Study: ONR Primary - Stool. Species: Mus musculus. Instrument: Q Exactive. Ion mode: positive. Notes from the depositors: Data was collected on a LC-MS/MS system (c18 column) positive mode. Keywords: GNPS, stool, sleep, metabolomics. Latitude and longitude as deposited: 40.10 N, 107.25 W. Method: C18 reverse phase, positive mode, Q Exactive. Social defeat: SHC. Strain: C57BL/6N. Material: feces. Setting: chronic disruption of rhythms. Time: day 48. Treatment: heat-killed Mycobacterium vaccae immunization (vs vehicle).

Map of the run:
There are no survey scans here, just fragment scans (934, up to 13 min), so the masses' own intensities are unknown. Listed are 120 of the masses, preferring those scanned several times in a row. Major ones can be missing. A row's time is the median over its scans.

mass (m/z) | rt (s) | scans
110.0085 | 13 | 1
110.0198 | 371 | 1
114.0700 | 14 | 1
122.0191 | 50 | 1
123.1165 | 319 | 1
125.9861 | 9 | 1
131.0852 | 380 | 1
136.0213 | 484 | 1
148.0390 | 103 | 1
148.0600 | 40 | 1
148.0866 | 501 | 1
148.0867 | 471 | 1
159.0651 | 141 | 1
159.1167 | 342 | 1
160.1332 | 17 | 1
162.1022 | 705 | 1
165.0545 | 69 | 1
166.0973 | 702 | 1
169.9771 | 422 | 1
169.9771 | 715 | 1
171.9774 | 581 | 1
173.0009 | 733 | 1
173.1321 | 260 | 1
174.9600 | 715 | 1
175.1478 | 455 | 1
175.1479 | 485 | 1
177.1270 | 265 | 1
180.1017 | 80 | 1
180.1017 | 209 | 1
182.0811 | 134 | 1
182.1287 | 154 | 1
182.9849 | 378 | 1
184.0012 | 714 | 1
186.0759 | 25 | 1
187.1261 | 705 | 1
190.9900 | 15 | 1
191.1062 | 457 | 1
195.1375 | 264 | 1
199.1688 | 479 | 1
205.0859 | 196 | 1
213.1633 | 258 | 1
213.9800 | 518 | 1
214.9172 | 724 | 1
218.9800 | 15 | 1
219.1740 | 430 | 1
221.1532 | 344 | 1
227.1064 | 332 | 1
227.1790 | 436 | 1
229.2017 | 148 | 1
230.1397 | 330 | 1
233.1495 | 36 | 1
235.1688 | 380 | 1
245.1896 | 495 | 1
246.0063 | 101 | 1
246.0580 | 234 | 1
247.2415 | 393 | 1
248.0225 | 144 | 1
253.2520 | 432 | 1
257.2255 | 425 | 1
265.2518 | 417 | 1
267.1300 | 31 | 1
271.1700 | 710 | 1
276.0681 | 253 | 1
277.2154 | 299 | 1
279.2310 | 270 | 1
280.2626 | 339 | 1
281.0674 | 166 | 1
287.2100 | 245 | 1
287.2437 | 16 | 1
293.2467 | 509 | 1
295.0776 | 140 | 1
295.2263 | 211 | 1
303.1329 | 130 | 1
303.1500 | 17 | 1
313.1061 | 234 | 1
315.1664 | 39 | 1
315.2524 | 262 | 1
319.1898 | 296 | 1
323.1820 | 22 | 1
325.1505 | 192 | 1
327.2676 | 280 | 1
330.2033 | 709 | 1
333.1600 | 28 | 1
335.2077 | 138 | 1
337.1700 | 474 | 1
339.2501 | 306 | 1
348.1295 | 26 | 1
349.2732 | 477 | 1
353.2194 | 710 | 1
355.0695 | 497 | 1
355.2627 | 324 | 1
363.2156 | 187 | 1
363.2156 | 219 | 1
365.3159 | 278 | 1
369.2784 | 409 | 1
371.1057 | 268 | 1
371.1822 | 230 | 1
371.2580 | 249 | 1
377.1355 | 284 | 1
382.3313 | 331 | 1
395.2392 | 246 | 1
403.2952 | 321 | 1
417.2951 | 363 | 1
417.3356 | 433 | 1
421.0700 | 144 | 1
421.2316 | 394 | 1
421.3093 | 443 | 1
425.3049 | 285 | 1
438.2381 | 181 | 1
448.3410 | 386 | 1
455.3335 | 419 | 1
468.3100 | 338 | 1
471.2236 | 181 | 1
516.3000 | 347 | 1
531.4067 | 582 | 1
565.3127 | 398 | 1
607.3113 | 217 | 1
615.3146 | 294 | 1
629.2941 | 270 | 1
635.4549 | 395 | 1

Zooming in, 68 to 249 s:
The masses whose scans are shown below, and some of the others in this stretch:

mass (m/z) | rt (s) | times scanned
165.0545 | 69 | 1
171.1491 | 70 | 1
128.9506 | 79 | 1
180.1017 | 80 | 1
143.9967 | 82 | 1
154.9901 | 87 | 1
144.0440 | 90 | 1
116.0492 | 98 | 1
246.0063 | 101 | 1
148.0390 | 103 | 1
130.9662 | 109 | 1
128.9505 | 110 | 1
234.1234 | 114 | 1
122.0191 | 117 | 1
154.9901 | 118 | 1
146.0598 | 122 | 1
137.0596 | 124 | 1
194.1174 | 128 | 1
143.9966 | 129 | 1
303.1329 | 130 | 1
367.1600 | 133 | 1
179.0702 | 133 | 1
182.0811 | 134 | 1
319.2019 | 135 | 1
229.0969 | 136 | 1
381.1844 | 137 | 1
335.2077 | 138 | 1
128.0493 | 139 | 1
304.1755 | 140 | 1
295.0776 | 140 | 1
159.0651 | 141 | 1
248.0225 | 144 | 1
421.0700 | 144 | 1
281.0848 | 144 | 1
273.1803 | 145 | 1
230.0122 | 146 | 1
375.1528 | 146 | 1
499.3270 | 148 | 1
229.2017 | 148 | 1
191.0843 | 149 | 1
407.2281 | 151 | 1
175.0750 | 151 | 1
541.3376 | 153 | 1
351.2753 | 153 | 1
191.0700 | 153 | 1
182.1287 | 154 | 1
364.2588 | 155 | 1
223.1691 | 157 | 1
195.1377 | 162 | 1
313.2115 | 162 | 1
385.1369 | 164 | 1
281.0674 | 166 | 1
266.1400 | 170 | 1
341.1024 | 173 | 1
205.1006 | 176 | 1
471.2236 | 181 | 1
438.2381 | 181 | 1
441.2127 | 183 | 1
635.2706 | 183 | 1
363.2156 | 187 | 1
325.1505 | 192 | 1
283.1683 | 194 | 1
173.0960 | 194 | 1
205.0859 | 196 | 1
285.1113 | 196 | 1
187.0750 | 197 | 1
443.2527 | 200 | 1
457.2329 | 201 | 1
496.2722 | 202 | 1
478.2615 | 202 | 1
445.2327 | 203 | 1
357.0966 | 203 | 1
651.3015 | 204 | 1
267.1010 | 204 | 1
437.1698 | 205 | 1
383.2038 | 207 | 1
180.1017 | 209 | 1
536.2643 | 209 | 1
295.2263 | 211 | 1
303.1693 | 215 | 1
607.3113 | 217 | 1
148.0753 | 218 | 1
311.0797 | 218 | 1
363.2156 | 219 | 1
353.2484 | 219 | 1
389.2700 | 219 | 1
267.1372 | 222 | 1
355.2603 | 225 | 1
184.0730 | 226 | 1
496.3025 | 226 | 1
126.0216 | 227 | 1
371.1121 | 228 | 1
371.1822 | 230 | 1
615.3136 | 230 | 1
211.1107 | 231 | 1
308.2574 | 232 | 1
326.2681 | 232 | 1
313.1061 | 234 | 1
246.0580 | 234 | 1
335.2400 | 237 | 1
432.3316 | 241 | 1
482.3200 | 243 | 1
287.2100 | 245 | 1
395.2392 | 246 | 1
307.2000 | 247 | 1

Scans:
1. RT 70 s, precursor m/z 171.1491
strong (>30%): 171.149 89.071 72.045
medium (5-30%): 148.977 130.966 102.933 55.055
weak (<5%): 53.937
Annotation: Likely formula C9H18N2O ([M+H]+, ion C9H19N2O+).
Peaks: m/z 171.149 C9H19N2O+ (precursor); m/z 89.071 C3H9N2O+ (loss of C6H10); m/z 72.045 C3H6NO+ (loss of C6H13N); m/z 55.055 C4H7+
Chance of each structure for C9H18N2O [M+H]+: 3-Cyclohexyl-1,1-dimethylurea, CN(C)C(=O)NC1CCCCC1 27%; something else 73%

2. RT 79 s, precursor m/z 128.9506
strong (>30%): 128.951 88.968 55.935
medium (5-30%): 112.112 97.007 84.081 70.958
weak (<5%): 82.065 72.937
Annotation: Reads as inorganic or metal-containing ion.

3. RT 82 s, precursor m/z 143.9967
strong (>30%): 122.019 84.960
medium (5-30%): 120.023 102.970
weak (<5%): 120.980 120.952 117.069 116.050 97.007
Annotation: Reads as inorganic or metal-containing ion. A better scan would help confirm this.

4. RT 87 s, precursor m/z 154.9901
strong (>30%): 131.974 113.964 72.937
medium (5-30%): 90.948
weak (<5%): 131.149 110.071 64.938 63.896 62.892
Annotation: Reads as inorganic or metal-containing ion.

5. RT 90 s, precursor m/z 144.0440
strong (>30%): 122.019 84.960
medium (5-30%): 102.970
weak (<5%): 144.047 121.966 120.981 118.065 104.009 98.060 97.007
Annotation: Tentative composition C9H6NO+. A better scan would help confirm this. Much of the strong signal is not assigned to this ion.

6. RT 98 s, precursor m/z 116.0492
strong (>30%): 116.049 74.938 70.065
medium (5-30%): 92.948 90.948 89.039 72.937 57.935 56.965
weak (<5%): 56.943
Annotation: Tentative composition C8H6N+. Another ion of the same compound would help confirm this. Much of the strong signal is not assigned to this ion.

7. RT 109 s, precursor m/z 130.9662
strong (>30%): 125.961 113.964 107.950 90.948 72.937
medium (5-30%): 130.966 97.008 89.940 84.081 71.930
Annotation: Reads as inorganic or metal-containing ion.

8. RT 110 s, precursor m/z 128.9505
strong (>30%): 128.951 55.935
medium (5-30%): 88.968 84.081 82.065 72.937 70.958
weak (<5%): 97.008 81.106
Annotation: Reads as inorganic or metal-containing ion.

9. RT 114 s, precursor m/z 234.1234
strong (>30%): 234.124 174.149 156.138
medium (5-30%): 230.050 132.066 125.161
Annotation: By mass alone: 156.138 C9H18NO+.

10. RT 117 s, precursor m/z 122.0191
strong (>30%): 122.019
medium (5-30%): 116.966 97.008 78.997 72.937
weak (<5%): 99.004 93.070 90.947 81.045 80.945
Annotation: Unknown.

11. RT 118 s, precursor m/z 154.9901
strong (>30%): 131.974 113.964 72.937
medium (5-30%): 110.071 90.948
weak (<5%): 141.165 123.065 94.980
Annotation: Reads as inorganic or metal-containing ion.

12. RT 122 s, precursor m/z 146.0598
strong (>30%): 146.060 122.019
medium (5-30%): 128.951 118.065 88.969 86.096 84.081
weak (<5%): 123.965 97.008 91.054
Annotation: Tentative composition C9H8NO+. A better scan would help confirm this.

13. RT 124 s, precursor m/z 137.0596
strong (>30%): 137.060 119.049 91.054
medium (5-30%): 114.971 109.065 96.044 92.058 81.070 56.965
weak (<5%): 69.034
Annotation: Tentatively Phenylacetic acid, O=C(O)Cc1ccccc1 (C8H8O2, [M+H]+).
Peaks: m/z 137.060 C8H9O2+ (precursor); m/z 119.049 C8H7O+ (loss of H2O); m/z 109.065 C7H9O+ (loss of CO); m/z 91.054 C7H7+ (loss of CH2O2); m/z 81.070 C6H9+ (loss of C2O2); m/z 69.034 C4H5O+ (loss of C4H4O)
Chance of each structure for C8H8O2 [M+H]+: Phenylacetic acid, O=C(O)Cc1ccccc1 62%; 2'-Hydroxyacetophenone, CC(=O)c1ccccc1O 3%; something else 35%

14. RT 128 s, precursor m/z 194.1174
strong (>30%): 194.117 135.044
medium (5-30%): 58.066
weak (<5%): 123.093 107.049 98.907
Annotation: Tentatively (4-carboxyphenyl)methyl-trimethylazanium, C[N+](C)(C)Cc1ccc(C(=O)O)cc1 (C11H16NO2, [M]+).
Peaks: m/z 194.117 C11H16NO2+ (precursor); m/z 135.044 C8H7O2+ (loss of C3H9N); m/z 107.049 C7H7O+ (loss of C4H9NO); m/z 58.066 C3H8N+
Chance of each structure for C11H16NO2 [M]+: (4-carboxyphenyl)methyl-trimethylazanium, C[N+](C)(C)Cc1ccc(C(=O)O)cc1 58%; (3-carboxyphenyl)methyl-trimethylazanium, C[N+](C)(C)Cc1cccc(C(=O)O)c1 6%; something else 36%

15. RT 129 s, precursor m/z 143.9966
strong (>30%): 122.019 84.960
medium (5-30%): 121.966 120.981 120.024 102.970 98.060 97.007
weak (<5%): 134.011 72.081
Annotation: Reads as inorganic or metal-containing ion. A better scan would help confirm this.

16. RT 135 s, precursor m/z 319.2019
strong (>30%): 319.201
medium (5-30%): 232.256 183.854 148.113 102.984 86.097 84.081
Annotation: Tentative composition C18H27N2O3+. A better scan would help confirm this.
Peaks: m/z 319.201 C18H27N2O3+ (precursor); m/z 148.113 C10H14N+; m/z 86.097 C5H12N+; m/z 84.081 C5H10N+

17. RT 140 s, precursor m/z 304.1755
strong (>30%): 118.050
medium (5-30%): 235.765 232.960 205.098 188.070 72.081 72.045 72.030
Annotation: Tentative composition C14H26NO6+.
Peaks: m/z 188.070 C11H10NO2+; m/z 118.050 C4H8NO3+; m/z 72.081 C4H10N+; m/z 72.045 C3H6NO+
Chance of each structure for C14H25NO6 [M+H]+: CC(C)(C)OC(=O)CN(CC(=O)O)CC(=O)OC(C)(C)C 23%; something else 77%

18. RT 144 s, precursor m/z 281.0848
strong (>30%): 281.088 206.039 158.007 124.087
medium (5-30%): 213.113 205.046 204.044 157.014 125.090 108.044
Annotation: By mass alone: 124.087 C6H10N3+.

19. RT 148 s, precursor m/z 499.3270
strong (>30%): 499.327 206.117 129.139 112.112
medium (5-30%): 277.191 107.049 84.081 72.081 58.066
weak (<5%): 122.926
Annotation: [M+H]+ of C28H42N4O4; a weak lead is O=C(CCc1ccccc1O)NCCCNCCCCNCCCNC(=O)CCc1ccccc1O or something close to it. Class: Phenols.
Peaks: m/z 499.327 C28H43N4O4+ (precursor); m/z 277.191 C16H25N2O2+; m/z 206.117 C12H16NO2+; m/z 129.139 C7H17N2+; m/z 112.112 C7H14N+; m/z 107.049 C7H7O+; m/z 84.081 C5H10N+; m/z 72.081 C4H10N+; m/z 58.066 C3H8N+
Chance of each structure for C28H42N4O4 [M+H]+: O=C(CCc1ccccc1O)NCCCNCCCCNCCCNC(=O)CCc1ccccc1O 17%; NCCCNCCCCN(CCCNC(=O)CCc1ccc(O)cc1)C(=O)CCc1ccc(O)cc1 (in silico) 7%; O=C(CCc1ccc(O)cc1)NCCCNCCCCNCCCNC(=O)CCc1ccc(O)cc1 4%; something else 72%

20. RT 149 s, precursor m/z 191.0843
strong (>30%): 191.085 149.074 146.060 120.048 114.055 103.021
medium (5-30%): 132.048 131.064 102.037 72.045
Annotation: Likely formula C7H14N2O2S ([M+H]+, ion C7H15N2O2S+). Class: Carboxylic acids and derivatives.
Peaks: m/z 191.085 C7H15N2O2S+ (precursor); m/z 149.074 C5H13N2OS+ (loss of C2H2O); m/z 132.048 C5H10NOS+ (loss of C2H5NO); m/z 131.064 C5H11N2S+ (loss of C2H4O2); m/z 120.048 C4H10NOS+ (loss of C3H5NO); m/z 114.055 C5H8NO2+ (loss of C2H7NS); m/z 103.021 C4H7OS+ (loss of C3H8N2O); m/z 102.037 C4H8NS+ (loss of C3H7NO2); m/z 72.045 C3H6NO+
Chance of each structure for C7H14N2O2S [M+H]+: S-[2-(3-aminopropanoylamino)ethyl] ethanethioate, CC(=O)SCCNC(=O)CCN 38%; CC(=O)NCCC(=O)SCCN (in silico) 4%; something else 58%

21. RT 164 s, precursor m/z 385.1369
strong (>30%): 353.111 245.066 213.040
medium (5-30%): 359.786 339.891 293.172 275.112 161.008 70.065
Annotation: Mass differences fit CH4O to 353.111. By mass alone: 70.065 C4H8N+. Tentative formulas, best first: C15H26KN2O7+ 0.09.

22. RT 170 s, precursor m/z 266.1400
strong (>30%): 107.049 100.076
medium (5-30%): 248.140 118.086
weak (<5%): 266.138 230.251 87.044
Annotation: By mass alone: 118.086 C5H12NO2+, 107.049 C7H7O+, 100.076 C5H10NO+.

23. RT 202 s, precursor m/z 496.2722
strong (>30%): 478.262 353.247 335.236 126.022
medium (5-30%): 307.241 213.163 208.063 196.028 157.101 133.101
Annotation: Likely CC(CCC(=O)NCCS(=O)(=O)O)C1CCC2C3C(O)CC4CC(=O)CCC4(C)C3CC(O)C12C or a close isomer (C26H43NO7S, [M+H-H2O]+). Class: Steroids and steroid derivatives.
Peaks: m/z 478.262 C26H40NO5S+ (loss of H2O); m/z 353.247 C24H33O2+; m/z 335.236 C24H31O+; m/z 307.241 C23H31+; m/z 213.163 C16H21+; m/z 208.063 C7H14NO4S+; m/z 196.028 C5H10NO5S+; m/z 157.101 C12H13+; m/z 133.101 C10H13+; m/z 126.022 C2H8NO3S+
Chance of each structure: CC(CCC(=O)NCCS(=O)(=O)O)C1CCC2C3C(O)CC4CC(=O)CCC4(C)C3CC(O)C12C as [M+H-H2O]+ 19%; CC(CCC(=O)NCCS(=O)(=O)O)C1CCC2C3CCC4CC(=O)CCC4(C)C3=CC(O)C12C as [M+H]+ (in silico) 11%; something else 70%

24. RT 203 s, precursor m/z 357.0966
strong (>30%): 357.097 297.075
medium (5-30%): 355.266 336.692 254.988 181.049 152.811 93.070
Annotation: Tentative composition C19H17O7+.
Peaks: m/z 357.097 C19H17O7+ (precursor); m/z 297.075 C17H13O5+ (loss of C2H4O2); m/z 181.049 C9H9O4+; m/z 93.070 C7H9+

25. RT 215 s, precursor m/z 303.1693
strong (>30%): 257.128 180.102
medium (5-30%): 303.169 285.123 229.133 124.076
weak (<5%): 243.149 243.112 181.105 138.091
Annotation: Tentative composition C17H23N2O3+.
Peaks: m/z 303.169 C17H23N2O3+ (precursor); m/z 257.128 C15H17N2O2+ (loss of C2H6O); m/z 243.149 C15H19N2O+ (loss of C2H4O2); m/z 243.112 C14H15N2O2+ (loss of C3H8O); m/z 229.133 C14H17N2O+ (loss of C3H6O2); m/z 180.102 C10H14NO2+; m/z 138.091 C8H12NO+; m/z 124.076 C7H10NO+

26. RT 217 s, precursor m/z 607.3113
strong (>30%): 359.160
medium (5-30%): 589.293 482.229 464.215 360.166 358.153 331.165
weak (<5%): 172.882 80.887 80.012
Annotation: Likely formula C33H42N4O7 ([M+H]+, ion C33H43N4O7+). Class: Tetrapyrroles and derivatives.
Peaks: m/z 482.229 C26H32N3O6+; m/z 359.160 C19H23N2O5+; m/z 358.153 C22H20N3O2+; m/z 331.165 C18H23N2O4+

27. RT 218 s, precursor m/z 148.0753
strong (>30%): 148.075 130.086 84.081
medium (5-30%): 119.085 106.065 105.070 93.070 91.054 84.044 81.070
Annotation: The ion is C9H10NO+.

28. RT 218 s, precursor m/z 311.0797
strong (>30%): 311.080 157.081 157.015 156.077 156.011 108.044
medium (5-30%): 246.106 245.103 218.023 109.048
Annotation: [M+H]+ of C12H14N4O4S, probably Sulfadimethoxine, COc1cc(NS(=O)(=O)c2ccc(N)cc2)nc(OC)n1. Class: Benzene and substituted derivatives.
Peaks: m/z 311.080 C12H15N4O4S+ (precursor); m/z 245.103 C12H13N4O2+ (loss of H2O2S); m/z 218.023 C6H8N3O4S+ (piece *S(=O)(=O)Nc1cc(OC)nc(OC)n1); m/z 156.077 C6H10N3O2+ (piece *Nc1cc(OC)nc(OC)n1); m/z 156.011 C6H6NO2S+ (piece *S(=O)(=O)c1ccc(N)cc1); m/z 108.044 C6H6NO+
Chance of each structure for C12H14N4O4S [M+H]+: Sulfadimethoxine, COc1cc(NS(=O)(=O)c2ccc(N)cc2)nc(OC)n1 79%; sulphamoprine, COc1cc(OC)nc(NS(=O)(=O)c2ccc(N)cc2)n1 9%; Sulfadoxine, COc1ncnc(NS(=O)(=O)c2ccc(N)cc2)c1OC 5%; something else 7%

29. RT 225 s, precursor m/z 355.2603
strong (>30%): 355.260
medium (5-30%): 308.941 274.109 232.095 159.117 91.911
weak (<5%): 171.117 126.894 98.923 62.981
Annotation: By mass alone: 159.117 C12H15+.

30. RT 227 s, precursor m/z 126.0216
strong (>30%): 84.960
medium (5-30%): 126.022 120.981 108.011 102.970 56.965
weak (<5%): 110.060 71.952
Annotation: The ion is C2H8NO3S+. Much of the strong signal is not assigned to this ion.

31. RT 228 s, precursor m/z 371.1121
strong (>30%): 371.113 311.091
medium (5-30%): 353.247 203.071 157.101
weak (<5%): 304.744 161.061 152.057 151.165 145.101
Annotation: The ion is C20H19O7+. A better scan would help confirm this.
Peaks: m/z 371.113 C20H19O7+ (precursor); m/z 311.091 C18H15O5+ (loss of C2H4O2); m/z 203.071 C12H11O3+; m/z 157.101 C12H13+; m/z 145.101 C11H13+

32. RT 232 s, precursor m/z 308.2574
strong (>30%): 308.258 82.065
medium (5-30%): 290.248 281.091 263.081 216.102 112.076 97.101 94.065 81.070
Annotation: The ion is C19H34NO2+. A better scan would help confirm this.
Peaks: m/z 308.258 C19H34NO2+ (precursor); m/z 290.248 C19H32NO+ (loss of H2O); m/z 112.076 C6H10NO+; m/z 97.101 C7H13+; m/z 94.065 C6H8N+; m/z 82.065 C5H8N+; m/z 81.070 C6H9+
Chance of each structure for C19H33NO2 [M+H]+: CCC=C(C)C(O)CC(C)C=C1CN2CCCC2C(C)(O)C1 13%; 3-methyl-4-tridecyl-1H-pyrrole-2-carboxylic acid, CCCCCCCCCCCCCc1c[nH]c(C(=O)O)c1C 7%; COC(C(C)C(C)C(O)C1=CCC(C)C=C1)C1CCCN1C 6%; something else 74%

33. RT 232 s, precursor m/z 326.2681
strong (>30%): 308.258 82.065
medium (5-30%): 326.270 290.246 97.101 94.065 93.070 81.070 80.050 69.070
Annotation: A weak lead: SPB 19:3;O3, C19H35NO3, [M+H]+.
Peaks: m/z 326.270 C19H36NO3+ (precursor); m/z 308.258 C19H34NO2+ (loss of H2O); m/z 290.246 C19H32NO+ (loss of 2 H2O); m/z 97.101 C7H13+; m/z 94.065 C6H8N+; m/z 93.070 C7H9+; m/z 82.065 C5H8N+; m/z 81.070 C6H9+; m/z 80.050 C5H6N+; m/z 69.070 C5H9+

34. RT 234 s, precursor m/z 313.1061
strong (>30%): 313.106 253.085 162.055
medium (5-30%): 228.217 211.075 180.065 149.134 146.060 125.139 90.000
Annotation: The ion is C18H17O5+. A better scan would help confirm this.
Peaks: m/z 313.106 C18H17O5+ (precursor); m/z 253.085 C16H13O3+ (loss of C2H4O2); m/z 211.075 C14H11O2+

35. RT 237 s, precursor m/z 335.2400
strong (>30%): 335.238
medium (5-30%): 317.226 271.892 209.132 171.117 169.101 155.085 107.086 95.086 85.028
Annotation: By mass alone: 107.086 C8H11+, 95.086 C7H11+, 85.028 C4H5O2+.

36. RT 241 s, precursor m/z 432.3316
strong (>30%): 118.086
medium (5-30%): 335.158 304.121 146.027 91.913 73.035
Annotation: By mass alone: 118.086 C5H12NO2+. Tentative formulas, best first: C23H46NO6+ 0.13.

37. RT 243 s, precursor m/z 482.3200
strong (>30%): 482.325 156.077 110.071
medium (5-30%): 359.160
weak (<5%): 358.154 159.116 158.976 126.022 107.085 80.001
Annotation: Tentative composition C25H44N3O6+. A better scan would help confirm this.
Peaks: m/z 482.325 C25H44N3O6+ (precursor); m/z 159.116 C12H15+; m/z 156.077 C6H10N3O2+; m/z 110.071 C5H8N3+; m/z 107.085 C8H11+

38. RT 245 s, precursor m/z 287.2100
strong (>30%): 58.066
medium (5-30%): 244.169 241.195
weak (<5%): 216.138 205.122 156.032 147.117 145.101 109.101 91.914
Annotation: By mass alone: 58.066 C3H8N+. Tentative formulas, best first: C18H27N2O+ 0.50.

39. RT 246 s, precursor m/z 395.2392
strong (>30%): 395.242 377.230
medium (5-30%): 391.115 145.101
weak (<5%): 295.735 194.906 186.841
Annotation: By mass alone: 145.101 C11H13+. Tentative formulas, best first: C20H36NaO6+ 0.44.

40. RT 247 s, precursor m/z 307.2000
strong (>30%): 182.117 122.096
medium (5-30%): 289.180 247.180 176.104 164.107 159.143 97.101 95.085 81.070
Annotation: Likely formula C17H26N2O3 ([M+H]+, ion C17H27N2O3+). A better scan would help confirm this.
Peaks: m/z 247.180 C15H23N2O+ (loss of C2H4O2); m/z 182.117 C10H16NO2+; m/z 164.107 C10H14NO+; m/z 122.096 C8H12N+; m/z 97.101 C7H13+; m/z 95.085 C7H11+; m/z 81.070 C6H9+

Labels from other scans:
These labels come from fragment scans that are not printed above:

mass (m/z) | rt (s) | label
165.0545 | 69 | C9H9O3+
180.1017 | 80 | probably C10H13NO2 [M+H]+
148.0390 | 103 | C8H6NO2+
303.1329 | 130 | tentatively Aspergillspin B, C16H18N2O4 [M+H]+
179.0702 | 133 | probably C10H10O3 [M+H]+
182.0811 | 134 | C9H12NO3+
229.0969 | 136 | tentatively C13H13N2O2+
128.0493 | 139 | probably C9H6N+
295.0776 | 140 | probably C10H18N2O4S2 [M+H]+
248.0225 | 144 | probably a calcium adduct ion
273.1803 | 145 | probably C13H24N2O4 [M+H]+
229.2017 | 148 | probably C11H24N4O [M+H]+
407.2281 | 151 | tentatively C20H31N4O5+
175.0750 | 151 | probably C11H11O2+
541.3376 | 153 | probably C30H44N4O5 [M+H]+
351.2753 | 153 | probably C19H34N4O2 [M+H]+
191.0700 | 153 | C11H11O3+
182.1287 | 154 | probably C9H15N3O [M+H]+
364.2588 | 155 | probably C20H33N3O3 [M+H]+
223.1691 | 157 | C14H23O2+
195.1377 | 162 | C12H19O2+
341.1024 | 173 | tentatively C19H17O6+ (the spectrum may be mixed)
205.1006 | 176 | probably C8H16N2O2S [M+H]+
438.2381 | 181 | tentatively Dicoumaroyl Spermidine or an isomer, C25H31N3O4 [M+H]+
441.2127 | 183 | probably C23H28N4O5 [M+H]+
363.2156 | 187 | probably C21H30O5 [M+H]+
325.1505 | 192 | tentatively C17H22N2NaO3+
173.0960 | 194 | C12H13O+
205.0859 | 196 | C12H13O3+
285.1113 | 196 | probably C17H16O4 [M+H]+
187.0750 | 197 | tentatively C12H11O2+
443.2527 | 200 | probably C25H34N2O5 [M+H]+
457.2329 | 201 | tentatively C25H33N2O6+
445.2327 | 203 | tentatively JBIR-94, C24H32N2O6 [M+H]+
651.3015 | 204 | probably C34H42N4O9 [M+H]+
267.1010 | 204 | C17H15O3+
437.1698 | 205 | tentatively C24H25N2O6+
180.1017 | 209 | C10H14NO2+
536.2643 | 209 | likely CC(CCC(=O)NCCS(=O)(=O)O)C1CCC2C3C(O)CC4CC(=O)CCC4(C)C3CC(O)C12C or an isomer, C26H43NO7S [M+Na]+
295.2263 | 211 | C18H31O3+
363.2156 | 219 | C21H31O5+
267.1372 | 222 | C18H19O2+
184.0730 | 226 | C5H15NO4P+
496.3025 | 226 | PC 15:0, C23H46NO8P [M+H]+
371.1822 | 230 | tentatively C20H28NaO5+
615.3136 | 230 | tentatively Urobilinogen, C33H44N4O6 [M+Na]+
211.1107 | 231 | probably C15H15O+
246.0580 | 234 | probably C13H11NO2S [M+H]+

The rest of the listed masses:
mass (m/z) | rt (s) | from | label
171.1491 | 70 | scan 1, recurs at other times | probably C9H18N2O [M+H]+ (perhaps background, or a peak's tail)
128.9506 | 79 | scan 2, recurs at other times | probably an inorganic or metal-containing ion (perhaps background, or a peak's tail)
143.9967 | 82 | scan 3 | probably an inorganic or metal-containing ion
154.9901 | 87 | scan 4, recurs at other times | probably an inorganic or metal-containing ion (perhaps background, or a peak's tail)
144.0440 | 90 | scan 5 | tentatively C9H6NO+ (the spectrum may be mixed)
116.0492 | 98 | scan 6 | tentatively C8H6N+ (the spectrum may be mixed)
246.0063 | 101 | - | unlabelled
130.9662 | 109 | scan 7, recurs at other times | probably an inorganic or metal-containing ion (perhaps background, or a peak's tail)
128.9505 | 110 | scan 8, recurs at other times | probably an inorganic or metal-containing ion (perhaps background, or a peak's tail)
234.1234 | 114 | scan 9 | unlabelled
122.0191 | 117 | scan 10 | unlabelled
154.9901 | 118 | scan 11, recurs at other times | probably an inorganic or metal-containing ion (perhaps background, or a peak's tail)
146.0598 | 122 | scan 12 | tentatively C9H8NO+
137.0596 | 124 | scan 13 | tentatively Phenylacetic acid, C8H8O2 [M+H]+
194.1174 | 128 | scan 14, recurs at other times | tentatively (4-carboxyphenyl)methyl-trimethylazanium, C11H16NO2 [M]+, usually a lab contaminant (perhaps background, or a peak's tail)
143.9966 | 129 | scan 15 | probably an inorganic or metal-containing ion
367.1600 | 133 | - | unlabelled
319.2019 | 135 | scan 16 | tentatively C18H27N2O3+
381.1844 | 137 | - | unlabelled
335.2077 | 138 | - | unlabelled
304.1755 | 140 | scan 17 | tentatively C14H26NO6+
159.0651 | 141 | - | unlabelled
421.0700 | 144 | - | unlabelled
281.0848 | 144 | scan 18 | unlabelled
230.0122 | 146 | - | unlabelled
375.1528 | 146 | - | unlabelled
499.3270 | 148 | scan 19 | tentatively O=C(CCc1ccccc1O)NCCCNCCCCNCCCNC(=O)CCc1ccccc1O or an isomer, C28H42N4O4 [M+H]+
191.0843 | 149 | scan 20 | probably C7H14N2O2S [M+H]+
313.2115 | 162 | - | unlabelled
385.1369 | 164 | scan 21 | unlabelled
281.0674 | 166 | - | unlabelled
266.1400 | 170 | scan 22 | unlabelled
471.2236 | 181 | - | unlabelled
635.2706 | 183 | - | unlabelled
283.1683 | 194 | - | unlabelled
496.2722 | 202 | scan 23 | likely CC(CCC(=O)NCCS(=O)(=O)O)C1CCC2C3C(O)CC4CC(=O)CCC4(C)C3CC(O)C12C or an isomer, C26H43NO7S [M+H-H2O]+
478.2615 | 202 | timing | probably [M+H-2H2O]+ of the molecule that gives 496.2722 (C26H43NO7S)
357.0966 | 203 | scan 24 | tentatively C19H17O7+
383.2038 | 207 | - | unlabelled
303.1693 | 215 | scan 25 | tentatively C17H23N2O3+
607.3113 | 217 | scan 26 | probably C33H42N4O7 [M+H]+
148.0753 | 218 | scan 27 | probably C9H10NO+
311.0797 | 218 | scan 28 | likely Sulfadimethoxine, C12H14N4O4S [M+H]+, often an added standard
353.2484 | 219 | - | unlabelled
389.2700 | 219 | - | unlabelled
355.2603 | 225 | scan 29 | unlabelled
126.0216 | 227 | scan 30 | probably C2H8NO3S+ (the spectrum may be mixed)
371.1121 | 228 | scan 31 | probably C20H19O7+
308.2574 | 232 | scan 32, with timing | probably [M+H-H2O]+ of the molecule that gives 326.2681 (tentatively SPB 19:3;O3)
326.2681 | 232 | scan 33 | tentatively SPB 19:3;O3, C19H35NO3 [M+H]+
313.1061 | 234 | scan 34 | probably C18H17O5+
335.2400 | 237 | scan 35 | unlabelled
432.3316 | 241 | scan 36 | unlabelled
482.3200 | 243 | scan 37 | tentatively C25H44N3O6+
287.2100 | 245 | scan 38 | unlabelled
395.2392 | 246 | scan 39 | unlabelled
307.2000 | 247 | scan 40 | probably C17H26N2O3 [M+H]+

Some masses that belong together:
- At 202 s, 2 masses probably come from one molecule, likely CC(CCC(=O)NCCS(=O)(=O)O)C1CCC2C3C(O)CC4CC(=O)CCC4(C)C3CC(O)C12C or an isomer (C26H43NO7S): 496.2722 [M+H-H2O]+ and 478.2615 [M+H-2H2O]+.
- At 232 s, 2 masses probably come from one molecule, tentatively SPB 19:3;O3 (C19H35NO3): 326.2681 [M+H]+ and 308.2574 [M+H-H2O]+.